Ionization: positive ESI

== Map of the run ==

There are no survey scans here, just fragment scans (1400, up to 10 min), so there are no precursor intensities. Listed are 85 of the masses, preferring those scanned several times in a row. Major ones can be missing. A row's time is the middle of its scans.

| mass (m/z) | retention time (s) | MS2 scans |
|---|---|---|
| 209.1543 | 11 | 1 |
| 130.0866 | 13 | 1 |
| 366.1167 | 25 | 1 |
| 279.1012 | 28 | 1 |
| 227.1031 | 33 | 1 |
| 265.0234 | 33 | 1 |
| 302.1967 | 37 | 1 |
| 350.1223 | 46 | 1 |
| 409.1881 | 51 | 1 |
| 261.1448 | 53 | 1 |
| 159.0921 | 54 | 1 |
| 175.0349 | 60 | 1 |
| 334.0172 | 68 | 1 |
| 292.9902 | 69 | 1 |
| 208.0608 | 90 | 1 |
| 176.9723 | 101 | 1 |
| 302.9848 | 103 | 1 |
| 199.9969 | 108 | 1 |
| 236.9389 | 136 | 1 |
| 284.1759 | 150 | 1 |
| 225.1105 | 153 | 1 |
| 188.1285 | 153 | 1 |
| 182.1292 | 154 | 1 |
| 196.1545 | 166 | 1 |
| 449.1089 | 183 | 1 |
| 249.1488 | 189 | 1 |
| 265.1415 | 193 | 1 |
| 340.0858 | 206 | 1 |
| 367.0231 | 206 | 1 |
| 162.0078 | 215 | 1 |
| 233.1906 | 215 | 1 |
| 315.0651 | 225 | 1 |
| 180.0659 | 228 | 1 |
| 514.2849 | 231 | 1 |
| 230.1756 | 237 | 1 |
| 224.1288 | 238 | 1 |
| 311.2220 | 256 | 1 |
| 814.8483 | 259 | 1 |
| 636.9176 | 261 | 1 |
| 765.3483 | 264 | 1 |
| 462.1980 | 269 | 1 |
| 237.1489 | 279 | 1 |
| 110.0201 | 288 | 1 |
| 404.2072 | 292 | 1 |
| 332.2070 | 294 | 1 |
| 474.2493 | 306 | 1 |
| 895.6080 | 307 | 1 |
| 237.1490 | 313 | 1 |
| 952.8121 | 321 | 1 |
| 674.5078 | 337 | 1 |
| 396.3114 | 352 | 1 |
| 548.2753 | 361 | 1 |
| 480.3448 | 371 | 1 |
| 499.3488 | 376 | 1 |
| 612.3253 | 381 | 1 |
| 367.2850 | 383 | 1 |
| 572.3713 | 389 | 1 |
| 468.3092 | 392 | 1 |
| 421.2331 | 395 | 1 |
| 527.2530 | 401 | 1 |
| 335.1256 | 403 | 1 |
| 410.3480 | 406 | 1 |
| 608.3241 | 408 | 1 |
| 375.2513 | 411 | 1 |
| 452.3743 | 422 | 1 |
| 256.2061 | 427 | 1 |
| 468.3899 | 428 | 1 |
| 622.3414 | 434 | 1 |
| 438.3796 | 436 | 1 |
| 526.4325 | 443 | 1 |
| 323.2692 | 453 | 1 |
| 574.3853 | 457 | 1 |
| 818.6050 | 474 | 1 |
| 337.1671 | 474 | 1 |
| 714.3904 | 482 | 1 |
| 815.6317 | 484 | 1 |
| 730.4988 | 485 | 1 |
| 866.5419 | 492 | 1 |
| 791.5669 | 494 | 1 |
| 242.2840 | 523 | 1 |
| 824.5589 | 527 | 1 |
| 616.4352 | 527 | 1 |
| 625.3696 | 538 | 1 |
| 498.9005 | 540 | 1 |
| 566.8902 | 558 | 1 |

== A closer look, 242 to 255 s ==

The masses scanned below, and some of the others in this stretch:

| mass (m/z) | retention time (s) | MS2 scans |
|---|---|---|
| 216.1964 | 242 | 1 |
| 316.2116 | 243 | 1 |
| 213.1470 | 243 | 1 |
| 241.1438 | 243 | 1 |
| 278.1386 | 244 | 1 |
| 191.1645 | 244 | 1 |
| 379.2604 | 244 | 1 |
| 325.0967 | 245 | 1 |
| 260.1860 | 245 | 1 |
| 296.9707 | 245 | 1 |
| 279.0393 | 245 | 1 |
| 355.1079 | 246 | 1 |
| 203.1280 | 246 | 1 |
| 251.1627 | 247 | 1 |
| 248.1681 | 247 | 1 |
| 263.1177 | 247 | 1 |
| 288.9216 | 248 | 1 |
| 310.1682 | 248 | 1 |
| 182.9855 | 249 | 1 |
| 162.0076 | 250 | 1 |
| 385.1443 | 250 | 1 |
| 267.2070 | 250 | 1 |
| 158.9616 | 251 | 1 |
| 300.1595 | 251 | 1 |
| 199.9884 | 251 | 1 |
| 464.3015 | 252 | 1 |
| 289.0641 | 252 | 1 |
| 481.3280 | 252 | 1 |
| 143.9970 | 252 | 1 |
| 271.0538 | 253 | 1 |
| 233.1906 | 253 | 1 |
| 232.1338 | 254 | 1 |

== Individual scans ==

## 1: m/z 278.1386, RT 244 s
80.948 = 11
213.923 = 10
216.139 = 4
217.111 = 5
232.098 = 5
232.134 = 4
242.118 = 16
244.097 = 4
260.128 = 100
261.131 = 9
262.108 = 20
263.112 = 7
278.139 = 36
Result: Tentative composition C15H20NO4+. Confidence 0.62.
Peak assignments: 278.139 = C15H20NO4+ precursor; 262.108 = C14H16NO4+ loss of CH4; 260.128 = C15H18NO3+ loss of H2O; 244.097 = C14H14NO3+; 242.118 = C15H16NO2+ loss of 2 H2O; 232.134 = C14H18NO2+ loss of CH2O2; 232.098 = C13H14NO3+ loss of C2H6O; 216.139 = C14H18NO+ loss of CH2O3

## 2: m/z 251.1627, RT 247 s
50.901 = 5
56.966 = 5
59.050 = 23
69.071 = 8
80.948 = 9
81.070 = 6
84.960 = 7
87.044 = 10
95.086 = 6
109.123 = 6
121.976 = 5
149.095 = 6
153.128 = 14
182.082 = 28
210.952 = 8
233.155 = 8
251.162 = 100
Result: Tentative composition C13H24NaO3+. This ion alone may not settle the call.

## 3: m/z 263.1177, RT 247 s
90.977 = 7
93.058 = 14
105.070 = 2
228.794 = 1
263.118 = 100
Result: Likely formula C17H14N2O ([M+H]+, ion C17H15N2O+). Confidence 0.79.
Peak assignments: 263.118 = C17H15N2O+ precursor; 105.070 = C8H9+; 93.058 = C6H7N+•

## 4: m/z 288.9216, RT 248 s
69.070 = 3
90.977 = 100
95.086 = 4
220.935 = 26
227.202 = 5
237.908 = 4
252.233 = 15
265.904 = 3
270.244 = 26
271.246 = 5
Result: Likely inorganic or metal-containing ion. A better scan would help confirm this. Confidence 0.75.

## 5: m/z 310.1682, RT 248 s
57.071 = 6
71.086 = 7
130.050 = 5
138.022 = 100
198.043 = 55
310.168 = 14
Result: Ranked ion formulas (unconfirmed): C13H28NO5S+ 0.80; C16H25ClN3O+ 0.16. Top candidate: [M+H]+ of C13H27NO5S. If C13H28NO5S+: fragments: 198.043 C5H12NO5S+, 138.022 C3H8NO3S+, 130.050 C5H8NO3+, 71.086 C5H11+, 57.071 C4H9+.

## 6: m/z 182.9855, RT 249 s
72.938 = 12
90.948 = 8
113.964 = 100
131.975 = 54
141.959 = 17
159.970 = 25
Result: Likely inorganic or metal-containing ion. Confidence 0.80.

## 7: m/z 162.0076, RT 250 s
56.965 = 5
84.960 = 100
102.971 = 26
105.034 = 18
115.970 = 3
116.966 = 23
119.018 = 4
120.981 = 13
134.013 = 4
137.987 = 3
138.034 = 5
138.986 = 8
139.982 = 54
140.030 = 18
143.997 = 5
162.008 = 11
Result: Likely inorganic or metal-containing ion. Confidence 0.80.

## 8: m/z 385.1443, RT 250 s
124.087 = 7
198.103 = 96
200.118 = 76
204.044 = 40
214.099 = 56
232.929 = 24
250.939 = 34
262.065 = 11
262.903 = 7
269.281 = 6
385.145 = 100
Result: Likely formula C18H20N6O2S ([M+H]+, ion C18H21N6O2S+). Confidence 0.98. Likely class: Benzene and substituted derivatives.
Structure candidates for C18H20N6O2S [M+H]+, most likely first: Cc1cc(C)nc(Nc2ccc(S(=O)(=O)Nc3nc(C)cc(C)n3)cc2)n1 (in silico) 0.23; none of these 0.77
Peak assignments: 385.145 = C18H21N6O2S+ precursor; 262.065 = C12H12N3O2S+; 214.099 = C12H12N3O+; 200.118 = C12H14N3+; 124.087 = C6H10N3+

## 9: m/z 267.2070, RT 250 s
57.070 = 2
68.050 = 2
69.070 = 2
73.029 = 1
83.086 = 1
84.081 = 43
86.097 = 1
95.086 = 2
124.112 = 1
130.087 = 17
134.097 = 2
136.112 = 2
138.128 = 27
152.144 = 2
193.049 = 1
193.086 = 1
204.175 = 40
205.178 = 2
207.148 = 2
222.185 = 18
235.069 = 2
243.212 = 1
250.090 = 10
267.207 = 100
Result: [M+H]+ of C15H26N2O2; best candidate, uncertain: 2-amino-6-(2-pentylpyrrol-1-yl)hexanoic acid, CCCCCc1cccn1CCCCC(N)C(=O)O. Confidence 0.63.
Structure candidates for C15H26N2O2 [M+H]+, most likely first: 2-amino-6-(2-pentylpyrrol-1-yl)hexanoic acid, CCCCCc1cccn1CCCCC(N)C(=O)O 0.63; CCCC=CCC=CC=NCCCCC(N)C(=O)O (in silico) 0.03; none of these 0.34
Peak assignments: 267.207 = C15H27N2O2+ precursor; 222.185 = C14H24NO+ loss of CH3NO; 204.175 = C14H22N+ loss of CH5NO2; 138.128 = C9H16N+; 134.097 = C9H12N+; 130.087 = C6H12NO2+; 95.086 = C7H11+; 84.081 = C5H10N+; 69.070 = C5H9+

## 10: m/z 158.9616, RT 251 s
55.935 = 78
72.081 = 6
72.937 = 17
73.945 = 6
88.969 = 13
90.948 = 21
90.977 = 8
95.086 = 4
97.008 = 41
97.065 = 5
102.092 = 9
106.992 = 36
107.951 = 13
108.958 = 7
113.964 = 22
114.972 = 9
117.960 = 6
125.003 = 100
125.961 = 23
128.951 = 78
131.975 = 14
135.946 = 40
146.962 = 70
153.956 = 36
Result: Likely salt cluster ion. Confidence 0.80.

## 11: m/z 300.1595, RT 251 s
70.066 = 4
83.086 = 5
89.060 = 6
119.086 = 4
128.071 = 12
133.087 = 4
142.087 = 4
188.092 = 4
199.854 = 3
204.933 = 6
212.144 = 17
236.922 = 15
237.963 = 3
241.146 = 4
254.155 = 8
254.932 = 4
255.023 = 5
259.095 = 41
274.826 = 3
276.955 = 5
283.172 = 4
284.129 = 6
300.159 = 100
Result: Tentative composition C18H22NO3+.

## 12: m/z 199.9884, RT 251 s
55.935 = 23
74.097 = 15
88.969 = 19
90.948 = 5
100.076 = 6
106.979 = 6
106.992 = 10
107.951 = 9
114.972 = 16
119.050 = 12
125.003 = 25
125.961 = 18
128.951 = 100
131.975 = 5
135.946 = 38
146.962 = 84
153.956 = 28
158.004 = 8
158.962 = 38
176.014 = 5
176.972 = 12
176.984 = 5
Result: Likely inorganic or metal-containing ion. Confidence 0.80.

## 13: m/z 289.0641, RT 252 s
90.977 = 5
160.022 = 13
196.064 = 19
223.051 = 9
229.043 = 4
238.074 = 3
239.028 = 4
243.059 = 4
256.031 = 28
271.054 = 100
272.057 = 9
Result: Likely formula C14H12N2O3S ([M+H]+, ion C14H13N2O3S+). Confidence 0.77.
Peak assignments: 271.054 = C14H11N2O2S+ loss of H2O; 256.031 = C13H8N2O2S+•; 243.059 = C13H11N2OS+ loss of CH2O2; 239.028 = C13H7N2OS+; 229.043 = C12H9N2OS+ loss of C2H4O2; 223.051 = C13H7N2O2+; 196.064 = C12H8N2O+•; 160.022 = C9H6NS+

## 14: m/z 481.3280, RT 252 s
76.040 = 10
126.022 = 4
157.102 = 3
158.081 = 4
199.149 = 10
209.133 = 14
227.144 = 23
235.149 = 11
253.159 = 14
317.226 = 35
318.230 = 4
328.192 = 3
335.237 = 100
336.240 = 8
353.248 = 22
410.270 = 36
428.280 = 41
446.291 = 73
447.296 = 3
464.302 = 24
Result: [M+NH4]+ of C26H41NO6; best candidate, uncertain: 7-oxo-glycodeoxycholate, CC(CCC(=O)NCC(=O)O)C1CCC2C3C(=O)CC4CC(O)CCC4(C)C3CC(O)C12C. Confidence 0.61.
Structure candidates for C26H41NO6 [M+NH4]+, most likely first: 7-oxo-glycodeoxycholate, CC(CCC(=O)NCC(=O)O)C1CCC2C3C(=O)CC4CC(O)CCC4(C)C3CC(O)C12C 0.61; none of these 0.39
Peak assignments: 464.302 = C26H42NO6+ loss of NH3; 446.291 = C26H40NO5+ loss of H2O + NH3; 428.280 = C26H38NO4+ loss of 2 H2O + NH3; 410.270 = C26H36NO3+; 353.248 = C24H33O2+; 335.237 = C24H31O+; 317.226 = C24H29+; 253.159 = C18H21O+; 235.149 = C18H19+; 227.144 = C16H19O+; 209.133 = C16H17+; 199.149 = C15H19+; 158.081 = C7H12NO3+; 76.040 = C2H6NO2+

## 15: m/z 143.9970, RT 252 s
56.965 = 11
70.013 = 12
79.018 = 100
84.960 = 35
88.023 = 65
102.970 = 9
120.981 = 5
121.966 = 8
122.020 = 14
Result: Likely inorganic or metal-containing ion. A better scan would help confirm this. Confidence 0.78.

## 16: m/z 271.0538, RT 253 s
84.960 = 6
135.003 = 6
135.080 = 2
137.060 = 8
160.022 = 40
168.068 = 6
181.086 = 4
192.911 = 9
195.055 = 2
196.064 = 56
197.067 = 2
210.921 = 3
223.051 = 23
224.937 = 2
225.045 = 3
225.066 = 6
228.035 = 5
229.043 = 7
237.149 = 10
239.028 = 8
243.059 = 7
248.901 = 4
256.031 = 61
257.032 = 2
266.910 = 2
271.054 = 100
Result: Elutes with scan 13, and together they fit one molecule, C14H12N2O3S, as [M+H]+ there and [M+H-H2O]+ here. That would make the ion C14H11N2O2S+.
Peak assignments: 271.054 = C14H11N2O2S+ precursor; 256.031 = C13H8N2O2S+•; 243.059 = C13H11N2OS+ loss of CO; 239.028 = C13H7N2OS+ loss of CH4O; 229.043 = C12H9N2OS+ loss of C2H2O; 225.066 = C13H9N2O2+ loss of CH2S; 223.051 = C13H7N2O2+ loss of CH4S; 196.064 = C12H8N2O+•; 160.022 = C9H6NS+

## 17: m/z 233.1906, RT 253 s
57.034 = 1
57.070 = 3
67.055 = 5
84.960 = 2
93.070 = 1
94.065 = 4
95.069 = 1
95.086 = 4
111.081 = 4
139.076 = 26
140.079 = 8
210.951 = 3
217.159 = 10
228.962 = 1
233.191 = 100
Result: Tentative composition C16H25O+. This ion alone may not settle the call.

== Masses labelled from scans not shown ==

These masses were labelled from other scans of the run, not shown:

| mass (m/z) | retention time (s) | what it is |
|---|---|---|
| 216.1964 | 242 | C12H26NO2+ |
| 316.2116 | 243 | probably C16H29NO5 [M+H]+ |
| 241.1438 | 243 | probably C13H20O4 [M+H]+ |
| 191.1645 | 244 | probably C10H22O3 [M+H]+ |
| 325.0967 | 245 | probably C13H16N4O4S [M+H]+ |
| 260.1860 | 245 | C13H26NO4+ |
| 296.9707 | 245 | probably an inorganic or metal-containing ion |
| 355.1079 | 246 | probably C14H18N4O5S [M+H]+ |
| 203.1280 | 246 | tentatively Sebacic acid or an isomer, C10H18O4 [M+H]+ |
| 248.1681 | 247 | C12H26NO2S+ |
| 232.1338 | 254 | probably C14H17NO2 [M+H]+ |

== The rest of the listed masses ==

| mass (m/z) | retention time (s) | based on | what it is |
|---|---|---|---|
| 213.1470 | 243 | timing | probably [M+Na]+ of the molecule that gives 191.1645 (C10H22O3) |
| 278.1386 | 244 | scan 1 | tentatively C15H20NO4+ |
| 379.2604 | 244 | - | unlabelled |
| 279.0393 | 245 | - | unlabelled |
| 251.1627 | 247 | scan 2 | tentatively C13H24NaO3+ |
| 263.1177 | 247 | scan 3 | probably C17H14N2O [M+H]+ |
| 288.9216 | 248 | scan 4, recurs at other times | probably an inorganic or metal-containing ion (perhaps background, or a peak's tail) |
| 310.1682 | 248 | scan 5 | unlabelled |
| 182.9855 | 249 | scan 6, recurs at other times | probably an inorganic or metal-containing ion (perhaps background, or a peak's tail) |
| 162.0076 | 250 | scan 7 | probably an inorganic or metal-containing ion |
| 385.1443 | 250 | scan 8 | probably C18H20N6O2S [M+H]+ |
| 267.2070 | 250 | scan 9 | tentatively 2-amino-6-(2-pentylpyrrol-1-yl)hexanoic acid, C15H26N2O2 [M+H]+ |
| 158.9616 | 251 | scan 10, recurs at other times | probably a salt cluster ion (perhaps background, or a peak's tail) |
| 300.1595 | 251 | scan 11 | tentatively C18H22NO3+ |
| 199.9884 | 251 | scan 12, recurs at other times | probably an inorganic or metal-containing ion (perhaps background, or a peak's tail) |
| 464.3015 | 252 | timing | probably [M+H]+ of the molecule that gives 481.3280 (tentatively 7-oxo-glycodeoxycholate) |
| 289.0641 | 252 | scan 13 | probably C14H12N2O3S [M+H]+ |
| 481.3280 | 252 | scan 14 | tentatively 7-oxo-glycodeoxycholate, C26H41NO6 [M+NH4]+ |
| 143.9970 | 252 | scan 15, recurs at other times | probably an inorganic or metal-containing ion (perhaps background, or a peak's tail) |
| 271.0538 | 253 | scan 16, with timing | probably [M+H-H2O]+ of the molecule that gives 289.0641 (C14H12N2O3S) |
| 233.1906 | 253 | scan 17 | tentatively C16H25O+ |

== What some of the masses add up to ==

- At 244 s, 2 masses probably come from one molecule, C10H22O3: 191.1645 [M+H]+ and 213.1470 [M+Na]+.
- At 252 s, 2 masses probably come from one molecule, C14H12N2O3S: 289.0641 [M+H]+ and 271.0538 [M+H-H2O]+.
- At 252 s, 2 masses probably come from one molecule, tentatively 7-oxo-glycodeoxycholate (C26H41NO6): 481.3280 [M+NH4]+ and 464.3015 [M+H]+.